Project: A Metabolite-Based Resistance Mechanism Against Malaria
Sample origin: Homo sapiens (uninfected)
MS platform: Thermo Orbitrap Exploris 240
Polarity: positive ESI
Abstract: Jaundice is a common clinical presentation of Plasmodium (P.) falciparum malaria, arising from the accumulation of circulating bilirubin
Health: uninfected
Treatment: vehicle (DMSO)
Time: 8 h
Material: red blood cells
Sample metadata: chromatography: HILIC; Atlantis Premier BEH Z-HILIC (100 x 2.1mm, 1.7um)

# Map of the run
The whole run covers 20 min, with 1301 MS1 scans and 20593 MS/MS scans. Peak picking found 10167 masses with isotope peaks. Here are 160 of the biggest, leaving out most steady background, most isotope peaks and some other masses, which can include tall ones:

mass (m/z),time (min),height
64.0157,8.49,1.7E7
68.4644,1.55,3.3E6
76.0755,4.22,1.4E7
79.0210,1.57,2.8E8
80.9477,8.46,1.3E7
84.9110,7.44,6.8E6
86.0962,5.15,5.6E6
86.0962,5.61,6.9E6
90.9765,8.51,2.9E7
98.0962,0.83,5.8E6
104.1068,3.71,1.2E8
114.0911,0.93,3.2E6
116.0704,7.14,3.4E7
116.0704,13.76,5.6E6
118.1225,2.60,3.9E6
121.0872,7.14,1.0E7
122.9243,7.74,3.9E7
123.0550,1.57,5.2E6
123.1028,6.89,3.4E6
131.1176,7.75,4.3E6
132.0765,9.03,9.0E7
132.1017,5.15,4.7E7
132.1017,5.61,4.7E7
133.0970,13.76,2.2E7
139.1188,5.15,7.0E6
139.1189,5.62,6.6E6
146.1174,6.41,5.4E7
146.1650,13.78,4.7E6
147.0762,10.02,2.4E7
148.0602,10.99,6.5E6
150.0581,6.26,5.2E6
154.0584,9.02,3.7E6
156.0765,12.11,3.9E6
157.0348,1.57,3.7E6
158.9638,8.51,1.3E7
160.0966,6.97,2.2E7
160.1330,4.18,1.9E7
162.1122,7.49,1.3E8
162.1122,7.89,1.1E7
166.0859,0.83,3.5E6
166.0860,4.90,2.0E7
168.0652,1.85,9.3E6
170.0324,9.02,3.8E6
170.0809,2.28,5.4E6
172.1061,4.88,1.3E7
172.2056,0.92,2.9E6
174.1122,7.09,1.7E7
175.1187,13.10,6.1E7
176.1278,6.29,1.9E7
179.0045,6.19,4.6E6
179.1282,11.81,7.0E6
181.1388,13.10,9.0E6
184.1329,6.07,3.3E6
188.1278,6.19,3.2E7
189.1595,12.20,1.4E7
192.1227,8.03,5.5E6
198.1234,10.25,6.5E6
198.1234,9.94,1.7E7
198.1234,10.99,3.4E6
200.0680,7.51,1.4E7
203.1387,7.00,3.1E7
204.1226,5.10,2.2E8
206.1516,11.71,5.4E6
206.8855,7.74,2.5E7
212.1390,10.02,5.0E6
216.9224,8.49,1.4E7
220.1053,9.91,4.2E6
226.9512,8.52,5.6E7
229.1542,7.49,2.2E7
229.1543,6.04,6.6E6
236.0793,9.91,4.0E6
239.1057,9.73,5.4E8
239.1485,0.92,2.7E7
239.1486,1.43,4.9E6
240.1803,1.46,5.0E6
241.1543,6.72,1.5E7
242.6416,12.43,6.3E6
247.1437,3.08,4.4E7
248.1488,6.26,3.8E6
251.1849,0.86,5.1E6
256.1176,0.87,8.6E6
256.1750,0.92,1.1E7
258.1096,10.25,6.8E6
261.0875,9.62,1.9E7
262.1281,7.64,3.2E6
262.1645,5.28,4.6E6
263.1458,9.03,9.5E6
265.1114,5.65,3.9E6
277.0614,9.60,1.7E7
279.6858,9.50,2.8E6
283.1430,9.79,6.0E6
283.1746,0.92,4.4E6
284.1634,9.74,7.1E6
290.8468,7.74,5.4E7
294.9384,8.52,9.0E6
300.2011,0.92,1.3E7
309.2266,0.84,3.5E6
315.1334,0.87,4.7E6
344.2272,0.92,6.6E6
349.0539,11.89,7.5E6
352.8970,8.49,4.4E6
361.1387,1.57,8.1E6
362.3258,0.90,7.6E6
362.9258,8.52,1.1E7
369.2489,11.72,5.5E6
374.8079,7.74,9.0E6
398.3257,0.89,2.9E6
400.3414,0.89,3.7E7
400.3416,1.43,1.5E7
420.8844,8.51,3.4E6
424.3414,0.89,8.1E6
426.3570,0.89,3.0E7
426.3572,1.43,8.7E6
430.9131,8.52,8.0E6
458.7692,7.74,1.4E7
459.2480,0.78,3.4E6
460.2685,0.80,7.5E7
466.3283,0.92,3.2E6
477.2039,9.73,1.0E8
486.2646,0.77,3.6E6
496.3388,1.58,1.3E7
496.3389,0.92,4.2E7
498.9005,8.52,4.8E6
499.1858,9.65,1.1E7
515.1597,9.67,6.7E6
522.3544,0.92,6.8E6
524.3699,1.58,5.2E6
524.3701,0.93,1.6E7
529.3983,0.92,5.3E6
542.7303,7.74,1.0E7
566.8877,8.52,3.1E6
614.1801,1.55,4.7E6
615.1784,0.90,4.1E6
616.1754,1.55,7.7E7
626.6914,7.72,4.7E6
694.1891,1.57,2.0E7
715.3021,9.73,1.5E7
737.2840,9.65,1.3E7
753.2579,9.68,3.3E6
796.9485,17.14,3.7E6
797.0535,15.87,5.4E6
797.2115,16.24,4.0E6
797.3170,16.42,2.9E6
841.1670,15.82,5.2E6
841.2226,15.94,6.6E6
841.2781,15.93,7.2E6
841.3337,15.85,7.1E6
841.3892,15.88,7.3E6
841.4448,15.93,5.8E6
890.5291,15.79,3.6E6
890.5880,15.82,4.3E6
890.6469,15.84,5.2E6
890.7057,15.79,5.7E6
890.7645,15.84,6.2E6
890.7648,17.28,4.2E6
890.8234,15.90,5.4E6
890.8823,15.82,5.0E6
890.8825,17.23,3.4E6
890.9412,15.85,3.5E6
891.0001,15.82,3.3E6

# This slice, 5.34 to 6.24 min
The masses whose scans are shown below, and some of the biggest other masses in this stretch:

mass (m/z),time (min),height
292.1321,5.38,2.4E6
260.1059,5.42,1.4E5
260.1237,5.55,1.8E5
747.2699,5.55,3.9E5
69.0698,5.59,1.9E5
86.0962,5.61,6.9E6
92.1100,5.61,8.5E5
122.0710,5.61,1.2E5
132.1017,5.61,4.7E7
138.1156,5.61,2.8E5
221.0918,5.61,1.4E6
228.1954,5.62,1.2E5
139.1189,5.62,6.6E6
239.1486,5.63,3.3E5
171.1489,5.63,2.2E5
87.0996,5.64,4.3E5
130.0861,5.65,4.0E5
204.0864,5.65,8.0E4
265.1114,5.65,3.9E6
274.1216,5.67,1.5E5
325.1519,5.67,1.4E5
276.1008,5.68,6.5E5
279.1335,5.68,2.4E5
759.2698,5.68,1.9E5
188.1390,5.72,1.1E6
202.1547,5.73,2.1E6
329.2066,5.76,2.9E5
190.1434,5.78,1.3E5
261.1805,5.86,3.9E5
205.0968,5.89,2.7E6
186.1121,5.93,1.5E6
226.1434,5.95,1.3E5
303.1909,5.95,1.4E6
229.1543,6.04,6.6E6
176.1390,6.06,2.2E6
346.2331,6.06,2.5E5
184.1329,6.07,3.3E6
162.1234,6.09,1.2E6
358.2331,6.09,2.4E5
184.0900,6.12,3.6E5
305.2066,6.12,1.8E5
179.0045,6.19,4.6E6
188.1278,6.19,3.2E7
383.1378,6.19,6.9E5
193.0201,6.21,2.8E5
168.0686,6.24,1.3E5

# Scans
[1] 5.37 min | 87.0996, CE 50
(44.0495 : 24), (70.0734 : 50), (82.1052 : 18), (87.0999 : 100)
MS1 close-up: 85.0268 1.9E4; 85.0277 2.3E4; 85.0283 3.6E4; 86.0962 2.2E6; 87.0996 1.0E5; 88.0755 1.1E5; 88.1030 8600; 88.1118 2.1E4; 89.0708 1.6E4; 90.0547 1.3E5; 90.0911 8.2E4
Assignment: The ion is C5H12N+. What was isolated is the M+1 isotope of that ion.

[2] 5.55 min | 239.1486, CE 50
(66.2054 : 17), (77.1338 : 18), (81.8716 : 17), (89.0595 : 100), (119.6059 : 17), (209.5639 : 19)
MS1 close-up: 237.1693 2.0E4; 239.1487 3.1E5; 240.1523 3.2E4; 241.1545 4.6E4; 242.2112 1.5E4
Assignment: Ion C10H23O6+, likely [M+H]+ of C10H22O6; structure open. A better scan would help confirm this. Estimated probability 0.74.
Annotated peaks: 89.0595: C4H9O2+ loss of C6H14O4
Ranked candidates for C10H22O6 [M+H]+: 0.41 pentaethylene glycol, OCCOCCOCCOCCOCCO; 0.03 COCC(O)COCCOCCOCCO; 0.56 something else

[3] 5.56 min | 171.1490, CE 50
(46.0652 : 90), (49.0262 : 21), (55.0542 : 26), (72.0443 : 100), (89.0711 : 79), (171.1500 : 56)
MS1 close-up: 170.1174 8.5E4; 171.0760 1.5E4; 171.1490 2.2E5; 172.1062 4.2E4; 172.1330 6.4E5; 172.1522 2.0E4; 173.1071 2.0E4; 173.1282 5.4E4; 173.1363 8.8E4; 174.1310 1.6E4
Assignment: [M+H]+ of C9H18N2O: 3-Cyclohexyl-1,1-dimethylurea, CN(C)C(=O)NC1CCCCC1. Estimated probability 0.91.
Annotated peaks: 46.0652: C2H8N+ loss of C7H11NO; 55.0542: C4H7+ loss of C5H12N2O; 72.0443: C3H6NO+ loss of C6H13N; 89.0711: C3H9N2O+ loss of C6H10; 171.1500: C9H19N2O+ (precursor)
Ranked candidates for C9H18N2O [M+H]+: 0.91 3-Cyclohexyl-1,1-dimethylurea, CN(C)C(=O)NC1CCCCC1; 0.09 something else

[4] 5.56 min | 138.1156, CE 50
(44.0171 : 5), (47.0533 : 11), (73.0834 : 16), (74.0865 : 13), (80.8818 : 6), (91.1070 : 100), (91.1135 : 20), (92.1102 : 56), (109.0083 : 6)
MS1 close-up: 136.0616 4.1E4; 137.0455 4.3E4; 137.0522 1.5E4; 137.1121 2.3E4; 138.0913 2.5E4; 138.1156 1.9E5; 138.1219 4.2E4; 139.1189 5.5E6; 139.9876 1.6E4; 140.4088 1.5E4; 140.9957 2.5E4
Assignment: Precursor loses CH2O2 to 92.1102, C3H9NO2 to 47.0533.

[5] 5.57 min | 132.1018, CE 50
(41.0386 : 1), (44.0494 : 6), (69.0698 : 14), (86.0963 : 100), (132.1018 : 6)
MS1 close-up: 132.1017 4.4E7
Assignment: Likely Leucine, CC(C)CC(N)C(=O)O or a close isomer (C6H13NO2, [M+H]+). Estimated probability 0.82.
Annotated peaks: 44.0494: C2H6N+ loss of C4H8O2; 69.0698: C5H9+ loss of CH5NO2; 86.0963: C5H12N+ loss of CH2O2; 132.1018: C6H14NO2+ (precursor)

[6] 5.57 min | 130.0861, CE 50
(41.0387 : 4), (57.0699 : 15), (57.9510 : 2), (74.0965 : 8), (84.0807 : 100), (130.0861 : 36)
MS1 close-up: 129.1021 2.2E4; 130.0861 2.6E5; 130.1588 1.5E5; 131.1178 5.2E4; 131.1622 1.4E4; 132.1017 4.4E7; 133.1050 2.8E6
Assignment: Ion C6H12NO2+, likely [M+H]+ of C6H11NO2; structure open. Estimated probability 0.93.
Annotated peaks: 41.0387: C3H5+ loss of C3H7NO2; 57.0699: C4H9+ loss of C2H3NO2; 74.0965: C4H12N+ loss of C2O2; 84.0807: C5H10N+ loss of CH2O2; 130.0861: C6H12NO2+ (precursor)
Ranked candidates for C6H11NO2 [M+H]+: 0.36 cycloleucine, NC1(C(=O)O)CCCC1; 0.64 something else

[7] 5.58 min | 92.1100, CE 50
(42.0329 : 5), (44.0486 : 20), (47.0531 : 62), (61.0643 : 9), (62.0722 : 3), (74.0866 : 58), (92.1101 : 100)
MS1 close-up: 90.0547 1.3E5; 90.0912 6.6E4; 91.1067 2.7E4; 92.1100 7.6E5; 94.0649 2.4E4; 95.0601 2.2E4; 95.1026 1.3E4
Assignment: Precursor loses C2H7N to 47.0531.

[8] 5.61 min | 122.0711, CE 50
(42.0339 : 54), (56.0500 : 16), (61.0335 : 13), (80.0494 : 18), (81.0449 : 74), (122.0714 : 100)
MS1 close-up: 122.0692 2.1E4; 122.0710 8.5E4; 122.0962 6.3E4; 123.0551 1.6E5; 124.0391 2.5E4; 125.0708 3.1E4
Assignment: The ion is C6H8N3+. Estimated probability 1.00.
Annotated peaks: 42.0339: C2H4N+ loss of C4H4N2; 56.0500: C3H6N+ loss of C3H2N2; 80.0494: C5H6N+ loss of CH2N2; 81.0449: C4H5N2+ loss of C2H3N; 122.0714: C6H8N3+ (precursor)

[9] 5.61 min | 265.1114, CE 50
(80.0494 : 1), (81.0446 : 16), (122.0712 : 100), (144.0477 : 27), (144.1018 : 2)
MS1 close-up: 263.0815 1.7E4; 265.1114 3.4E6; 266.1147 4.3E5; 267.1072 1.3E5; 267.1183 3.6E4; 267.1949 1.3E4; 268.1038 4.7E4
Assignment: The ion is C12H17N4OS+. Estimated probability 1.00.
Annotated peaks: 81.0446: C4H5N2+ loss of C8H12N2OS; 122.0712: C6H8N3+ loss of C6H9NOS; 144.0477: C6H10NOS+ loss of C6H7N3

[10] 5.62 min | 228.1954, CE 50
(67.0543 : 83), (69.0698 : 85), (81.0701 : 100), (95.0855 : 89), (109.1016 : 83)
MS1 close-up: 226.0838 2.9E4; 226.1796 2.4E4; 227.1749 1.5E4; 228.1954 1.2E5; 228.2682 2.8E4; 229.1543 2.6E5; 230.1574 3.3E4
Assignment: The ion is C13H26NO2+. Estimated probability 1.00.
Annotated peaks: 67.0543: C5H7+ loss of C8H19NO2; 69.0698: C5H9+ loss of C8H17NO2; 81.0701: C6H9+ loss of C7H17NO2; 95.0855: C7H11+ loss of C6H15NO2; 109.1016: C8H13+ loss of C5H13NO2

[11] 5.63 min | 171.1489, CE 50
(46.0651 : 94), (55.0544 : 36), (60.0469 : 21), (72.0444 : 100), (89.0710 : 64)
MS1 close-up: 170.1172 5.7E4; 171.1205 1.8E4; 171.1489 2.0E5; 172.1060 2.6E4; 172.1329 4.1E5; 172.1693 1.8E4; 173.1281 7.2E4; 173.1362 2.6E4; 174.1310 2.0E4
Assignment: [M+H]+ of C9H18N2O: 3-Cyclohexyl-1,1-dimethylurea, CN(C)C(=O)NC1CCCCC1. Estimated probability 0.91.
Annotated peaks: 46.0651: C2H8N+ loss of C7H11NO; 55.0544: C4H7+ loss of C5H12N2O; 72.0444: C3H6NO+ loss of C6H13N; 89.0710: C3H9N2O+ loss of C6H10
Ranked candidates for C9H18N2O [M+H]+: 0.91 3-Cyclohexyl-1,1-dimethylurea, CN(C)C(=O)NC1CCCCC1; 0.09 something else

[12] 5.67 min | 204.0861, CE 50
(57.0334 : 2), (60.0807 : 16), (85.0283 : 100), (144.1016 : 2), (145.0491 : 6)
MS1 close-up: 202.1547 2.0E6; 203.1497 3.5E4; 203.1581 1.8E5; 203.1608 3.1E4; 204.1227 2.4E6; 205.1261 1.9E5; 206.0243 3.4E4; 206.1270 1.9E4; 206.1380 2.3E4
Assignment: The ion is C8H14NO5+. Estimated probability 0.92.
Annotated peaks: 60.0807: C3H10N+ loss of C5H4O5; 85.0283: C4H5O2+ loss of C4H9NO3; 145.0491: C6H9O4+ loss of C2H5NO

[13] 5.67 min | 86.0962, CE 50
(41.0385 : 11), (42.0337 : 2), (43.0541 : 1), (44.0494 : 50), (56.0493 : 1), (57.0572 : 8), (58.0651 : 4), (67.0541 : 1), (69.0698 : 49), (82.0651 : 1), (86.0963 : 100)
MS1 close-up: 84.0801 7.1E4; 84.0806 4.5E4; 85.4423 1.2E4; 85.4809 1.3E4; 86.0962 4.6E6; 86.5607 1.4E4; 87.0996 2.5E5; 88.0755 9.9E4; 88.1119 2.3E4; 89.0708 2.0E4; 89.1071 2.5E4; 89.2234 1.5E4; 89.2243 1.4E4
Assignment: Elutes with scan 5, whose fragments include this mass, so it may be a piece formed before the scan. Without that clue: The ion is C5H12N+. Possibly formed in the source. Estimated probability 1.00.
Annotated peaks: 41.0385: C3H5+ loss of C2H7N; 44.0494: C2H6N+ loss of C3H6; 58.0651: C3H8N+ loss of C2H4; 69.0698: C5H9+ loss of NH3; 86.0963: C5H12N+ (precursor)

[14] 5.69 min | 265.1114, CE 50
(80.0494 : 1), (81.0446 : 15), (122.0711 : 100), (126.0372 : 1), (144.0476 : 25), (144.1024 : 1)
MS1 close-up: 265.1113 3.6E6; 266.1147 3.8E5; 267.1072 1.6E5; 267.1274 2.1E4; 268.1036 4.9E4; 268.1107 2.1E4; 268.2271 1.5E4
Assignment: The ion is C12H17N4OS+. Estimated probability 1.00. Class: Diazines.
Annotated peaks: 81.0446: C4H5N2+ loss of C8H12N2OS; 122.0711: C6H8N3+ loss of C6H9NOS; 144.0476: C6H10NOS+ loss of C6H7N3

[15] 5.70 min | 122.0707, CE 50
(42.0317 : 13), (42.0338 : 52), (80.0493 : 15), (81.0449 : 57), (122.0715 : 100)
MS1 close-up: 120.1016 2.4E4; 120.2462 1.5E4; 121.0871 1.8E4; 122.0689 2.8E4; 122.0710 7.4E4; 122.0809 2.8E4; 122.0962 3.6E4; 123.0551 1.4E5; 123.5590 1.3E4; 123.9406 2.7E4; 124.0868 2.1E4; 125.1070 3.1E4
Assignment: Comes out with scan 9, whose fragments include this mass, so it may be a piece formed before the scan. From this scan alone: The ion is C6H8N3+. Estimated probability 0.96.
Annotated peaks: 42.0338: C2H4N+ loss of C4H4N2; 80.0493: C5H6N+ loss of CH2N2; 81.0449: C4H5N2+ loss of C2H3N; 122.0715: C6H8N3+ (precursor)

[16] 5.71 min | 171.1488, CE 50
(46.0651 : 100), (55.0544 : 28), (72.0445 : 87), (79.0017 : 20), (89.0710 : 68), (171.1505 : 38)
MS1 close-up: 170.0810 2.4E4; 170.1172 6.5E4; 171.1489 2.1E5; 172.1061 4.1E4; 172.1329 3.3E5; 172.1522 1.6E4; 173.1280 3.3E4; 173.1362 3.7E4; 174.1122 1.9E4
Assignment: [M+H]+ of C9H18N2O: 3-Cyclohexyl-1,1-dimethylurea, CN(C)C(=O)NC1CCCCC1. Estimated probability 0.91. Class: Organic carbonic acids and derivatives.
Annotated peaks: 46.0651: C2H8N+ loss of C7H11NO; 55.0544: C4H7+ loss of C5H12N2O; 72.0445: C3H6NO+ loss of C6H13N; 89.0710: C3H9N2O+ loss of C6H10; 171.1505: C9H19N2O+ (precursor)
Ranked candidates for C9H18N2O [M+H]+: 0.91 3-Cyclohexyl-1,1-dimethylurea, CN(C)C(=O)NC1CCCCC1; 0.09 something else

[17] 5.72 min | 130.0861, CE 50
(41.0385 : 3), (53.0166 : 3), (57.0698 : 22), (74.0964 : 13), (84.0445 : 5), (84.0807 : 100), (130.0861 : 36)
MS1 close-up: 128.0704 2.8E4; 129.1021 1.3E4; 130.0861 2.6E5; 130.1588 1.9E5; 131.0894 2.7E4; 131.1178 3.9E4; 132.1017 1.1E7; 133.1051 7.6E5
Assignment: Ion C6H12NO2+, likely [M+H]+ of C6H11NO2; structure open. Estimated probability 1.00.
Annotated peaks: 57.0698: C4H9+ loss of C2H3NO2; 74.0964: C4H12N+ loss of C2O2; 84.0445: C4H6NO+ loss of C2H6O; 84.0807: C5H10N+ loss of CH2O2; 130.0861: C6H12NO2+ (precursor)

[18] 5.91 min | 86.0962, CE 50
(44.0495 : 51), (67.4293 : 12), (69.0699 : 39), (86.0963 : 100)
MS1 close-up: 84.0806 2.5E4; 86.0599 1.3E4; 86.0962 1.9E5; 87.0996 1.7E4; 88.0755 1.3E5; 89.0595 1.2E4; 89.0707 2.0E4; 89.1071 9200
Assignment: This mass peaks at the same time as that of scan 5, which has this ion among its fragments, so it may be a piece broken off in the ion source. From this scan alone: The ion is C5H12N+. Possibly formed in the source. Estimated probability 1.00.
Annotated peaks: 44.0495: C2H6N+ loss of C3H6; 69.0699: C5H9+ loss of NH3; 86.0963: C5H12N+ (precursor)

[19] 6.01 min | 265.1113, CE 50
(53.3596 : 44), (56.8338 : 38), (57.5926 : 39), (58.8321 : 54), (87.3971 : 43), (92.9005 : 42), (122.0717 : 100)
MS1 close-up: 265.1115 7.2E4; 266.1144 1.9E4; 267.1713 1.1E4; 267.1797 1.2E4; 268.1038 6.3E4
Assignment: The ion is C12H17N4OS+. A better scan would help confirm this. Much of the strong signal is not assigned to this ion.

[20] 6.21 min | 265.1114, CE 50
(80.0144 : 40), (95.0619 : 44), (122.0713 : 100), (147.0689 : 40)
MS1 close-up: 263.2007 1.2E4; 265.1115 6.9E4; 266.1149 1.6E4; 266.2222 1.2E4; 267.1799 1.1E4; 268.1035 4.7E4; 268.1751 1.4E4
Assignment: Ion formula probably C12H17N4OS+. Estimated probability 0.56.
Annotated peaks: 122.0713: C6H8N3+ loss of C6H9NOS; 147.0689: C4H11N4S+ loss of C8H6O

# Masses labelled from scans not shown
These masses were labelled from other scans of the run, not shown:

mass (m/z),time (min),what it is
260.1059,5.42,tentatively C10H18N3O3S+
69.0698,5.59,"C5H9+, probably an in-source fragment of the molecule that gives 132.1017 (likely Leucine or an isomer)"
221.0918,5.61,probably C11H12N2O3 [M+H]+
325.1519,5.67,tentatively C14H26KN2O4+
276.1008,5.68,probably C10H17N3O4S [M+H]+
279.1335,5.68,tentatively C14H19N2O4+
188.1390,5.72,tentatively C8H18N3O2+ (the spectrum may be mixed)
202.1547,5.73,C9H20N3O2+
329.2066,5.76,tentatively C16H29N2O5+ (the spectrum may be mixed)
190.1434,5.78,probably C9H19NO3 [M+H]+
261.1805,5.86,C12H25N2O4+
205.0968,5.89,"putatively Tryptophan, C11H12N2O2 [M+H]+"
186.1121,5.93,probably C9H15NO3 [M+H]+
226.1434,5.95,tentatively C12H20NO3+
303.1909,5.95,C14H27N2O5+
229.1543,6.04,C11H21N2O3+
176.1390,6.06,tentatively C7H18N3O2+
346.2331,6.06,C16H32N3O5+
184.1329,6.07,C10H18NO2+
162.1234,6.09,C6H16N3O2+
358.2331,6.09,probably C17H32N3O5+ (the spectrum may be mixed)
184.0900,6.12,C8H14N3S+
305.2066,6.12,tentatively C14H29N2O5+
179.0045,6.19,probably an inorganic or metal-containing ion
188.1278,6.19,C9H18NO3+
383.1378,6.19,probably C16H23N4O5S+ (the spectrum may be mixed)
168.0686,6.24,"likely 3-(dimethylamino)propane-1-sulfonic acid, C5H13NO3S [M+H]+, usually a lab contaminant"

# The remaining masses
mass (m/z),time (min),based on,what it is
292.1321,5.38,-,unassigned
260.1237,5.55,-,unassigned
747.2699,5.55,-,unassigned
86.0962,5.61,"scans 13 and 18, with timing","C5H12N+, probably an in-source fragment of the molecule that gives 132.1017 (likely Leucine or an isomer)"
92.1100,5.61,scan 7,unassigned
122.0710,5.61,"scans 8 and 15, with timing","C6H8N3+, probably an in-source fragment of the molecule that gives 265.1114 (C12H17N4OS+)"
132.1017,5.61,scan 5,"likely Leucine or an isomer, C6H13NO2 [M+H]+"
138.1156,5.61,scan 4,unassigned
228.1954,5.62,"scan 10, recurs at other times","C13H26NO2+ (perhaps background, or a peak's tail)"
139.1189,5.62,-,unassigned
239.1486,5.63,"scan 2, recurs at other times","probably C10H22O6 [M+H]+ (perhaps background, or a peak's tail)"
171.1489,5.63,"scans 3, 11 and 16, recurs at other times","3-Cyclohexyl-1,1-dimethylurea, C9H18N2O [M+H]+ (perhaps background, or a peak's tail)"
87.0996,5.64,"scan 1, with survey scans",probably an isotope peak of 86.0962
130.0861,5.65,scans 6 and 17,probably C6H11NO2 [M+H]+
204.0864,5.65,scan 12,C8H14NO5+
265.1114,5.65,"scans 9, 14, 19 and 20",C12H17N4OS+
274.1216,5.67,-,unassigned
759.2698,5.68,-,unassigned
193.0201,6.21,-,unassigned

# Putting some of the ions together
- At 5.61 min, 3 masses probably come from one molecule, likely Leucine or an isomer (C6H13NO2): 132.1017 [M+H]+, 69.0698 fragment and 86.0962 fragment.